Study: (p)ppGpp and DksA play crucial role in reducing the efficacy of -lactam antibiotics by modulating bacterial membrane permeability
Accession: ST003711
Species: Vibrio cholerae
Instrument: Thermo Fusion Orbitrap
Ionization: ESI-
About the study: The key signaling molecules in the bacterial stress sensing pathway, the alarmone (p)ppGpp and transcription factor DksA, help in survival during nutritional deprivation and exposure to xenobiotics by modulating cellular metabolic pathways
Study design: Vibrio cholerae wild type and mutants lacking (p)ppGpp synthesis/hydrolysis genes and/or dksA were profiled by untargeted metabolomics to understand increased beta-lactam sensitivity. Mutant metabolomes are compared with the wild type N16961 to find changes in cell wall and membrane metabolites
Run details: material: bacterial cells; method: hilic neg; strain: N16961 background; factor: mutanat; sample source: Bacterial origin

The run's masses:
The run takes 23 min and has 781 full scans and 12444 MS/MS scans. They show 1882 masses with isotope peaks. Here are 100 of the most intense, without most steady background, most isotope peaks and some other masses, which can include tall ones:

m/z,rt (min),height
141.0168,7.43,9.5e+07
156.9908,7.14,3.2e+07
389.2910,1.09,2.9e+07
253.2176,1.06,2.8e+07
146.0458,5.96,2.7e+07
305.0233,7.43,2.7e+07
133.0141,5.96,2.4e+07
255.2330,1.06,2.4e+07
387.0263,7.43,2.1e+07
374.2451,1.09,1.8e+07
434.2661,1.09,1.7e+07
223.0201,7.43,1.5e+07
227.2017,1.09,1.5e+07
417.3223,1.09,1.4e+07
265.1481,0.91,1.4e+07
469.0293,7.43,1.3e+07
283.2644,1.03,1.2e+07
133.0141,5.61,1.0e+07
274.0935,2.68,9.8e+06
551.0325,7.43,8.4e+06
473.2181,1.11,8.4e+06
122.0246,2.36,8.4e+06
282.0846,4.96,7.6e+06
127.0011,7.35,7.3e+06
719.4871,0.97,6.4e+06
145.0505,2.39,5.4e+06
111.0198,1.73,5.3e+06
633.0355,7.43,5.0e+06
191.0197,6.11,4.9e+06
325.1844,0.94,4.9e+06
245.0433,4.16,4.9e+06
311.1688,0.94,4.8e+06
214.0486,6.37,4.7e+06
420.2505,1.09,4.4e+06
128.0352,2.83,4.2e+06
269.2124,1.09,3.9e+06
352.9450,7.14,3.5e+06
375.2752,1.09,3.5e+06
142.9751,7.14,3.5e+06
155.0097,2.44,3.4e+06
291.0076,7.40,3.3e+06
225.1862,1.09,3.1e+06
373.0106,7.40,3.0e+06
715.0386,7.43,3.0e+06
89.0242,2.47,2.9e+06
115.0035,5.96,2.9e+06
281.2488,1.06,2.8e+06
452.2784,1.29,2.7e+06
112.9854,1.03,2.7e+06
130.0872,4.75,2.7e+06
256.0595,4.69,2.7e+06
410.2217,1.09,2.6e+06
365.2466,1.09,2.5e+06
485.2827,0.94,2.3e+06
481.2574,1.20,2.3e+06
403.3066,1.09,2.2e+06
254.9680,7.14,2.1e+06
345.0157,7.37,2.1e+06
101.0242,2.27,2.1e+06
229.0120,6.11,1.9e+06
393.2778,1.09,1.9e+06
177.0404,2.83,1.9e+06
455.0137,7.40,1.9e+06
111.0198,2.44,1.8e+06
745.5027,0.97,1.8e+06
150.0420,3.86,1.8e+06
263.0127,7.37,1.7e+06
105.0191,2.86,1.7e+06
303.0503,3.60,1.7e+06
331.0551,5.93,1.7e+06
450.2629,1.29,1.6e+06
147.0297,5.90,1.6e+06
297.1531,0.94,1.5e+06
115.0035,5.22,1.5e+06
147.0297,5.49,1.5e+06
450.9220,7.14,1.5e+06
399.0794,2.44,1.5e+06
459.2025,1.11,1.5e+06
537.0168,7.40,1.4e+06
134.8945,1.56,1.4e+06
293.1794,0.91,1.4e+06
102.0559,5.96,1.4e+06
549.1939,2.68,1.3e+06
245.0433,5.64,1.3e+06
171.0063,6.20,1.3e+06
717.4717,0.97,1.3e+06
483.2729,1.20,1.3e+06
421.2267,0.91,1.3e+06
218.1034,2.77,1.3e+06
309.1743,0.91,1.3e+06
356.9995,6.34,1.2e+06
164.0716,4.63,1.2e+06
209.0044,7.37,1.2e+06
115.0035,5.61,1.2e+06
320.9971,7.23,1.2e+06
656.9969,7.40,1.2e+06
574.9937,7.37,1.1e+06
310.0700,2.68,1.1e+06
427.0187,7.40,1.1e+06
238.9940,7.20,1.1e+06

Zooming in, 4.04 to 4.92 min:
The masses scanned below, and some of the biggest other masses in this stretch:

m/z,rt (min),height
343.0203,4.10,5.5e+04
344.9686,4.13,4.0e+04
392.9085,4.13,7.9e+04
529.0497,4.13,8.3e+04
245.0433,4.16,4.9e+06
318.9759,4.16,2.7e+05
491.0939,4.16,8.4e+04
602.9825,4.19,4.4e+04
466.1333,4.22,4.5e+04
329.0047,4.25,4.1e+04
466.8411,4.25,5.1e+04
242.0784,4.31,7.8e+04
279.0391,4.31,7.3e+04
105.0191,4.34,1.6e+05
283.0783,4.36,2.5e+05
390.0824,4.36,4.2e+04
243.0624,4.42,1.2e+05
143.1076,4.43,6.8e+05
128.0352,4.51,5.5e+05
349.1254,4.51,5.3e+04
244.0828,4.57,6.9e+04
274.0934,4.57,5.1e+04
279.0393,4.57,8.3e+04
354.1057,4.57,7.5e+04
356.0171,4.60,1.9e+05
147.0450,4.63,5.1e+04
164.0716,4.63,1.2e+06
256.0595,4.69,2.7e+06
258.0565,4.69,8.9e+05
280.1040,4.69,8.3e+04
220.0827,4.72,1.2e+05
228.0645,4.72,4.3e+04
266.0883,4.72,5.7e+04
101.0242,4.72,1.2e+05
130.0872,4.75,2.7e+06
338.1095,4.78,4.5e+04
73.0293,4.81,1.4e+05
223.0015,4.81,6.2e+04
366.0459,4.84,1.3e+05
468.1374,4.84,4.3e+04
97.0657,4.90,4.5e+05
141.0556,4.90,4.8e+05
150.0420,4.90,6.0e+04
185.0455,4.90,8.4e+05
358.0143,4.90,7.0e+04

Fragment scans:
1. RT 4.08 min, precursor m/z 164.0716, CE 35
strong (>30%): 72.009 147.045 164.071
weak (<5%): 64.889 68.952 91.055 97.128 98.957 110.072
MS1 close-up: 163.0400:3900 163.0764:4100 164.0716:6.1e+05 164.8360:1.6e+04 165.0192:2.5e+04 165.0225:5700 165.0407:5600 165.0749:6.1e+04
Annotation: [M-H]- of C9H11NO2: Phenylalanine, NC(Cc1ccccc1)C(=O)O. Likely class: Carboxylic acids and derivatives.
Peak formulas, by exact mass: 164.071 = C9H10NO2- precursor | 147.045 = C9H7O2- | 91.055 = C7H7- from *Cc1ccccc1 | 72.009 = C2H2NO2-
Chance of each structure for C9H11NO2 [M-H]-: Phenylalanine, NC(Cc1ccccc1)C(=O)O (0.97) | other (0.03)

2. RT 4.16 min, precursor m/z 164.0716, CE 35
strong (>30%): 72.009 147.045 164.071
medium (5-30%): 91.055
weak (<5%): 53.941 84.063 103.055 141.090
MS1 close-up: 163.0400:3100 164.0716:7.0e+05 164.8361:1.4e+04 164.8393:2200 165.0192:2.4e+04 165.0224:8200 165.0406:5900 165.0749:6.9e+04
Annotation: [M-H]- of C9H11NO2: Phenylalanine, NC(Cc1ccccc1)C(=O)O. Likely class: Carboxylic acids and derivatives.
Peak formulas, by exact mass: 164.071 = C9H10NO2- precursor | 147.045 = C9H7O2- | 91.055 = C7H7- from *Cc1ccccc1 | 72.009 = C2H2NO2-
Chance of each structure for C9H11NO2 [M-H]-: Phenylalanine, NC(Cc1ccccc1)C(=O)O (0.97) | other (0.03)

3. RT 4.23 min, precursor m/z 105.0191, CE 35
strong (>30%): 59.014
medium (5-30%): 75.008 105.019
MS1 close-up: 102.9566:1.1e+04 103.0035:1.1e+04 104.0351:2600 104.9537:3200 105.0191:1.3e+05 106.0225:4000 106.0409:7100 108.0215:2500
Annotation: Ion formula C3H5O4-; adduct and structure open.
Peak formulas, by exact mass: 105.019 = C3H5O4- precursor | 75.008 = C2H3O3- | 59.014 = C2H3O2-

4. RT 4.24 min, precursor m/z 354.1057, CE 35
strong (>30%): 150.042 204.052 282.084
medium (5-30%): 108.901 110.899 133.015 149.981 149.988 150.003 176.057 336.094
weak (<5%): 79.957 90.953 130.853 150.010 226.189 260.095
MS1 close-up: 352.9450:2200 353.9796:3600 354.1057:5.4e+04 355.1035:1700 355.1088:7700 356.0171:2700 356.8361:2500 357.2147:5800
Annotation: Likely formula C13H17N5O7 ([M-H]-, ion C13H16N5O7-). Likely class: Purine nucleosides.
Peak formulas, by exact mass: 336.094 = C13H14N5O6- | 282.084 = C10H12N5O5- | 204.052 = C8H6N5O2- | 176.057 = C7H6N5O- | 150.042 = C5H4N5O-
Chance of each structure for C13H17N5O7 [M-H]-: CC1(O)Nc2nc3c(ncn3C3OC(CO)C(O)C3O)c(=O)n2C1O (0.12) | CC(=O)C(O)Nc1nc2c(ncn2C2OC(CO)C(O)C2O)c(=O)[nH]1 (in silico) (0.06) | CC1(O)C(O)Nc2nc3c(ncn3C3OC(CO)C(O)C3O)c(=O)n21 (0.03) | other (0.79)

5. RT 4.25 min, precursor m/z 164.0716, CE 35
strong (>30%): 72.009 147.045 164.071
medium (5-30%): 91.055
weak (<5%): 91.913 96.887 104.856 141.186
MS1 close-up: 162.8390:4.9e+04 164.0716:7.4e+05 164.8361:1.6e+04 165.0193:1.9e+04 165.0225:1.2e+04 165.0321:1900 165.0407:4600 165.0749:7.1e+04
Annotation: [M-H]- of C9H11NO2: Phenylalanine, NC(Cc1ccccc1)C(=O)O. Likely class: Carboxylic acids and derivatives.
Peak formulas, by exact mass: 164.071 = C9H10NO2- precursor | 147.045 = C9H7O2- | 91.055 = C7H7- from *Cc1ccccc1 | 72.009 = C2H2NO2-
Chance of each structure for C9H11NO2 [M-H]-: Phenylalanine, NC(Cc1ccccc1)C(=O)O (0.96) | other (0.04)

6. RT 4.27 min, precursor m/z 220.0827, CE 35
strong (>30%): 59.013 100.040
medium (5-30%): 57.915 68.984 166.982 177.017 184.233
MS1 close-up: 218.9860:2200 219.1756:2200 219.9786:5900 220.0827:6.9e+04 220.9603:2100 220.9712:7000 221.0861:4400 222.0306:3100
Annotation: Likely formula C8H15NO6 ([M-H]-, ion C8H14NO6-).
Peak formulas, by exact mass: 100.040 = C4H6NO2- | 59.013 = C2H3O2-
Chance of each structure for C8H15NO6 [M-H]-: N-acetylglucosamine, CC(=O)NC1C(O)OC(CO)C(O)C1O (0.26) | other (0.74)

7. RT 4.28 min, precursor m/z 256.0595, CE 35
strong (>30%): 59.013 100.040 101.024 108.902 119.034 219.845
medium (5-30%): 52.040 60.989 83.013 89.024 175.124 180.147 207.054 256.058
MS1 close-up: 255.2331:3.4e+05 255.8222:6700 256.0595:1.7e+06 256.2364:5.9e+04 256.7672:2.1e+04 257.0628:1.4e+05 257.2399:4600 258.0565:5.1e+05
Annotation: Elutes with scan 6, and together they fit one molecule, C8H15NO6, as [M-H]- there and [M+Cl]- here. That would make the ion C8H15ClNO6-.
Peak formulas, by exact mass: 256.058 = C8H15ClNO6- precursor | 119.034 = C4H7O4- | 101.024 = C4H5O3- | 100.040 = C4H6NO2- | 89.024 = C3H5O3- | 83.013 = C4H3O2- | 59.013 = C2H3O2-

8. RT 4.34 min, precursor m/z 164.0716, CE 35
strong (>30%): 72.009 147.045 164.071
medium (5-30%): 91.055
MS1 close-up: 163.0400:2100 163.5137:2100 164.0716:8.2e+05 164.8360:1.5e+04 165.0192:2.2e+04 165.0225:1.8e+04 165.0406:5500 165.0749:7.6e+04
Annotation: [M-H]- of C9H11NO2: Phenylalanine, NC(Cc1ccccc1)C(=O)O. Likely class: Carboxylic acids and derivatives.
Peak formulas, by exact mass: 164.071 = C9H10NO2- precursor | 147.045 = C9H7O2- | 91.055 = C7H7- from *Cc1ccccc1 | 72.009 = C2H2NO2-
Chance of each structure for C9H11NO2 [M-H]-: Phenylalanine, NC(Cc1ccccc1)C(=O)O (0.97) | other (0.03)

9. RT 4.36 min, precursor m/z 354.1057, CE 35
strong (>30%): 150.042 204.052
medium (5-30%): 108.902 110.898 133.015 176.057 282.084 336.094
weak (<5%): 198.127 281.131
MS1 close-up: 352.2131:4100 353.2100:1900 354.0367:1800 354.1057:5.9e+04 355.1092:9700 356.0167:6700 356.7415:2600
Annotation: Likely formula C13H17N5O7 ([M-H]-, ion C13H16N5O7-). Likely class: Purine nucleosides.
Peak formulas, by exact mass: 336.094 = C13H14N5O6- | 282.084 = C10H12N5O5- | 204.052 = C8H6N5O2- | 176.057 = C7H6N5O- | 150.042 = C5H4N5O-
Chance of each structure for C13H17N5O7 [M-H]-: CC1(O)Nc2nc3c(ncn3C3OC(CO)C(O)C3O)c(=O)n2C1O (0.12) | CC(=O)C(O)Nc1nc2c(ncn2C2OC(CO)C(O)C2O)c(=O)[nH]1 (in silico) (0.06) | CC1(O)C(O)Nc2nc3c(ncn3C3OC(CO)C(O)C3O)c(=O)n21 (0.03) | other (0.79)

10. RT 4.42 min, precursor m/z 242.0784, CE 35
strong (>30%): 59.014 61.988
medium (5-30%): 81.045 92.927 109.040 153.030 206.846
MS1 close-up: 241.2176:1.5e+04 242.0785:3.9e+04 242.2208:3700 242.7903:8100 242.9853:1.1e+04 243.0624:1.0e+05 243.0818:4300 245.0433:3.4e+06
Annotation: Ion formula C9H12N3O5-; adduct and structure open.
Peak formulas, by exact mass: 153.030 = C6H5N2O3- | 109.040 = C5H5N2O- | 81.045 = C4H5N2- | 59.014 = C2H3O2-

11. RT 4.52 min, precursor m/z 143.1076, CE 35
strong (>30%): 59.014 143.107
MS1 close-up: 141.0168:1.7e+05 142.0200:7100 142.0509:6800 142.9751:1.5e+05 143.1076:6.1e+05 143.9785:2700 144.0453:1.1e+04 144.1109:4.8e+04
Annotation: Likely formula C8H16O2 ([M-H]-, ion C8H15O2-). This scan alone may not settle the call.
Peak formulas, by exact mass: 143.107 = C8H15O2- precursor | 59.014 = C2H3O2-
Chance of each structure for C8H16O2 [M-H]-: Hexyl acetate, CCCCCCOC(C)=O (0.22) | other (0.78)

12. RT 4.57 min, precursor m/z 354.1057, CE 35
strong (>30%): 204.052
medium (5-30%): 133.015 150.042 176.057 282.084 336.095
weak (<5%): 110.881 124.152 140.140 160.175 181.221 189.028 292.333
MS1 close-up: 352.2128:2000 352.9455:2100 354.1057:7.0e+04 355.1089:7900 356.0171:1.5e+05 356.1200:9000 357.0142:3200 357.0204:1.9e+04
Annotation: Ion formula C13H16N5O7-; adduct and structure open. Likely class: Purine nucleosides.
Peak formulas, by exact mass: 282.084 = C10H12N5O5- | 204.052 = C8H6N5O2- | 150.042 = C5H4N5O-

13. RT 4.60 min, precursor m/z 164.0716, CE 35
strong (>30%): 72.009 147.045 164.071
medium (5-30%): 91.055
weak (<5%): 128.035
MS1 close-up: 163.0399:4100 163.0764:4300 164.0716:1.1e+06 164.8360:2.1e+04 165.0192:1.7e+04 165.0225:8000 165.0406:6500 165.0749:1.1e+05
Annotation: [M-H]- of C9H11NO2: Phenylalanine, NC(Cc1ccccc1)C(=O)O. Likely class: Carboxylic acids and derivatives.
Peak formulas, by exact mass: 164.071 = C9H10NO2- precursor | 147.045 = C9H7O2- | 91.055 = C7H7- from *Cc1ccccc1 | 72.009 = C2H2NO2-
Chance of each structure for C9H11NO2 [M-H]-: Phenylalanine, NC(Cc1ccccc1)C(=O)O (0.97) | other (0.03)

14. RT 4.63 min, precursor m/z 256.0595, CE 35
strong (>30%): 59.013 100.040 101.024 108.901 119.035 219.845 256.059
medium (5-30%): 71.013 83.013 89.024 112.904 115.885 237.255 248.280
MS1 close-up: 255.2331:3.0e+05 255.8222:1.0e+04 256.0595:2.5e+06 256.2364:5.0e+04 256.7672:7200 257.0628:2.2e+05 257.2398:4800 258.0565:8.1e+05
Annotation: This mass peaks at the same time as that of scan 6, and the two masses fit one molecule, C8H15NO6, as [M-H]- there and [M+Cl]- here. The ion is then C8H15ClNO6-.
Peak formulas, by exact mass: 256.059 = C8H15ClNO6- precursor | 119.035 = C4H7O4- | 101.024 = C4H5O3- | 100.040 = C4H6NO2- | 89.024 = C3H5O3- | 83.013 = C4H3O2- | 71.013 = C3H3O2- | 59.013 = C2H3O2-

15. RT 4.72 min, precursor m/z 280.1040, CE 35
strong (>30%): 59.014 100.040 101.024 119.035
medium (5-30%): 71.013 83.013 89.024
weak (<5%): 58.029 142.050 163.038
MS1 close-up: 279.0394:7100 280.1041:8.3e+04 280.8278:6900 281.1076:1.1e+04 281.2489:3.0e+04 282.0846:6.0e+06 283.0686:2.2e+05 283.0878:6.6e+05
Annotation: Ion formula C10H18NO8-; adduct and structure open.
Peak formulas, by exact mass: 119.035 = C4H7O4- | 101.024 = C4H5O3- | 100.040 = C4H6NO2- | 89.024 = C3H5O3- | 83.013 = C4H3O2- | 71.013 = C3H3O2- | 59.014 = C2H3O2-

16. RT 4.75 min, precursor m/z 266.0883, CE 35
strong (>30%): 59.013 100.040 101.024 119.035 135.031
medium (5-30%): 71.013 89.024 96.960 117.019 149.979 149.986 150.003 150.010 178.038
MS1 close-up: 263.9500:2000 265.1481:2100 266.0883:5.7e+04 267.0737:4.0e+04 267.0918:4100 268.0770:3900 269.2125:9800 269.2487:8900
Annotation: This mass peaks at the same time as that of scan 6, and the two masses fit one molecule, C8H15NO6, as [M-H]- there and [M+HCOO]- here. [M+HCOO]- of C8H15NO6. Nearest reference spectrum N-acetylglucosamine, CC(O)=NC1C(O)OC(CO)C(O)C1O; the fit is partial, so an isomer is as likely. The isomer N-Acetyl-D-Mannosamine (CC(=O)NC(C=O)C(O)C(O)C(O)CO) fits about as well. Class: Organic oxygen compounds / Organooxygen compounds.
Peak formulas, by exact mass: 119.035 = C4H7O4- | 101.024 = C4H5O3- | 100.040 = C4H6NO2- | 89.024 = C3H5O3- | 71.013 = C3H3O2- | 59.013 = C2H3O2-

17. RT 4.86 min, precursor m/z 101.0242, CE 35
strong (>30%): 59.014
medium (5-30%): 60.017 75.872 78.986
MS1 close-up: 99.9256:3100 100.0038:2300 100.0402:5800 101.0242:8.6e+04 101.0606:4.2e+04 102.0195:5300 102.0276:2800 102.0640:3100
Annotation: Tentative composition C4H5O3-. May be an in-source fragment.
Peak formulas, by exact mass: 59.014 = C2H3O2-

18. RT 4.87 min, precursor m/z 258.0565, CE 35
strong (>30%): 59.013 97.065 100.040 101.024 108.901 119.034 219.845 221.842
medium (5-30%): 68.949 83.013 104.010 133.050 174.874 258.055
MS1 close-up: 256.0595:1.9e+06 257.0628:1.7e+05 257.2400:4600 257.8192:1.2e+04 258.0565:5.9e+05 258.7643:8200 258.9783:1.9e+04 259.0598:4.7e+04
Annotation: Likely formula C8H15NO6 ([M+Cl]-, ion C8H15ClNO6-). Likely class: Organooxygen compounds. The selected precursor is its M+2 isotope peak.

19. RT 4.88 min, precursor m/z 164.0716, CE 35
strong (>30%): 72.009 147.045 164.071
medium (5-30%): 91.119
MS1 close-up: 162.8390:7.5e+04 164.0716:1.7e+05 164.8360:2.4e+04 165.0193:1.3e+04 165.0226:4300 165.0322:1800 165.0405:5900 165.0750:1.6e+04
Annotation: Likely formula C9H11NO2 ([M-H]-, ion C9H10NO2-).
Peak formulas, by exact mass: 164.071 = C9H10NO2- precursor | 147.045 = C9H7O2- | 72.009 = C2H2NO2-
Chance of each structure for C9H11NO2 [M-H]-: Phenylalanine, NC(Cc1ccccc1)C(=O)O (0.26) | other (0.74)

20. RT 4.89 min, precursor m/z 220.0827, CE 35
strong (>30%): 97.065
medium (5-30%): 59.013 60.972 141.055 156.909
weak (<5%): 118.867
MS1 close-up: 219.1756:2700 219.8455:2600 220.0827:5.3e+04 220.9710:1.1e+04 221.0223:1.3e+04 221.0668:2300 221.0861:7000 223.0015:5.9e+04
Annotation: Comes out with scan 16, and the two masses fit one molecule, C8H15NO6, as [M+HCOO]- there and [M-H]- here. The ion is then C8H14NO6-.
Peak formulas, by exact mass: 141.055 = C7H9O3- | 97.065 = C6H9O- | 59.013 = C2H3O2-

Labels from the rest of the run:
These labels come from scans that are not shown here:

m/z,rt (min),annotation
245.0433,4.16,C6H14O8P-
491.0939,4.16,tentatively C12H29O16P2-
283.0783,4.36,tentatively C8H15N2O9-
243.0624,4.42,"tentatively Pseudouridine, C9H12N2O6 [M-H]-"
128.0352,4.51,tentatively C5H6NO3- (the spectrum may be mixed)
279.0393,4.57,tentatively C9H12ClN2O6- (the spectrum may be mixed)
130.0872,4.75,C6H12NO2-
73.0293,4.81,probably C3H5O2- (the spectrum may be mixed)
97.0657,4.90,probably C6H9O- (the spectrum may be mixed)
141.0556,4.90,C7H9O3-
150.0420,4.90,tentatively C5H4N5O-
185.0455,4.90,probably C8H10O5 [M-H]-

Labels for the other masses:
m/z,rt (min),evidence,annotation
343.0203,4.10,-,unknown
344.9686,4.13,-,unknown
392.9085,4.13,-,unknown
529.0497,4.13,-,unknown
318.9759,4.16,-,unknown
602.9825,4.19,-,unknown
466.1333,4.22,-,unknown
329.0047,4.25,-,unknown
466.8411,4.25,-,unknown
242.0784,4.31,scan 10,C9H12N3O5-
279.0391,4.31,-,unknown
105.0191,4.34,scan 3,C3H5O4-
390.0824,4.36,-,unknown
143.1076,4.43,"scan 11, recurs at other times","probably C8H16O2 [M-H]- (perhaps background, or a peak's tail)"
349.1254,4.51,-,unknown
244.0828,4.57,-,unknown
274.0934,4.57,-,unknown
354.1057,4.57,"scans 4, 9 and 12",probably C13H17N5O7 [M-H]-
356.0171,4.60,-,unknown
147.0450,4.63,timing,probably an in-source fragment of the molecule that gives 164.0716 (Phenylalanine)
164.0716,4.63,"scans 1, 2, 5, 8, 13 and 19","Phenylalanine, C9H11NO2 [M-H]-"
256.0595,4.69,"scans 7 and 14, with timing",probably [M+Cl]- of the molecule that gives 266.0883 (tentatively N-acetylglucosamine or an isomer)
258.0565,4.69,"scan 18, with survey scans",probably an isotope peak of 256.0595
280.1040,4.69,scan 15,C10H18NO8-
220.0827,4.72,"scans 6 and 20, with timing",probably [M-H]- of the molecule that gives 266.0883 (tentatively N-acetylglucosamine or an isomer)
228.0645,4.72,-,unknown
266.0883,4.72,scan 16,"tentatively N-acetylglucosamine or an isomer, C8H15NO6 [M+HCOO]-"
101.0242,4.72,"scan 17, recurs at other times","tentatively C4H5O3- (perhaps background, or a peak's tail)"
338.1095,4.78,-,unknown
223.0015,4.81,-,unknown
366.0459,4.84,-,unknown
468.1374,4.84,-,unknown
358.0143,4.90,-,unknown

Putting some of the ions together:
- At 4.63 min, 2 masses probably come from one molecule, Phenylalanine (C9H11NO2): 164.0716 [M-H]- and 147.0450 fragment.
- At 4.72 min, 3 masses probably come from one molecule, tentatively N-acetylglucosamine or an isomer (C8H15NO6): 266.0883 [M+HCOO]-, 220.0827 [M-H]- and 256.0595 [M+Cl]-.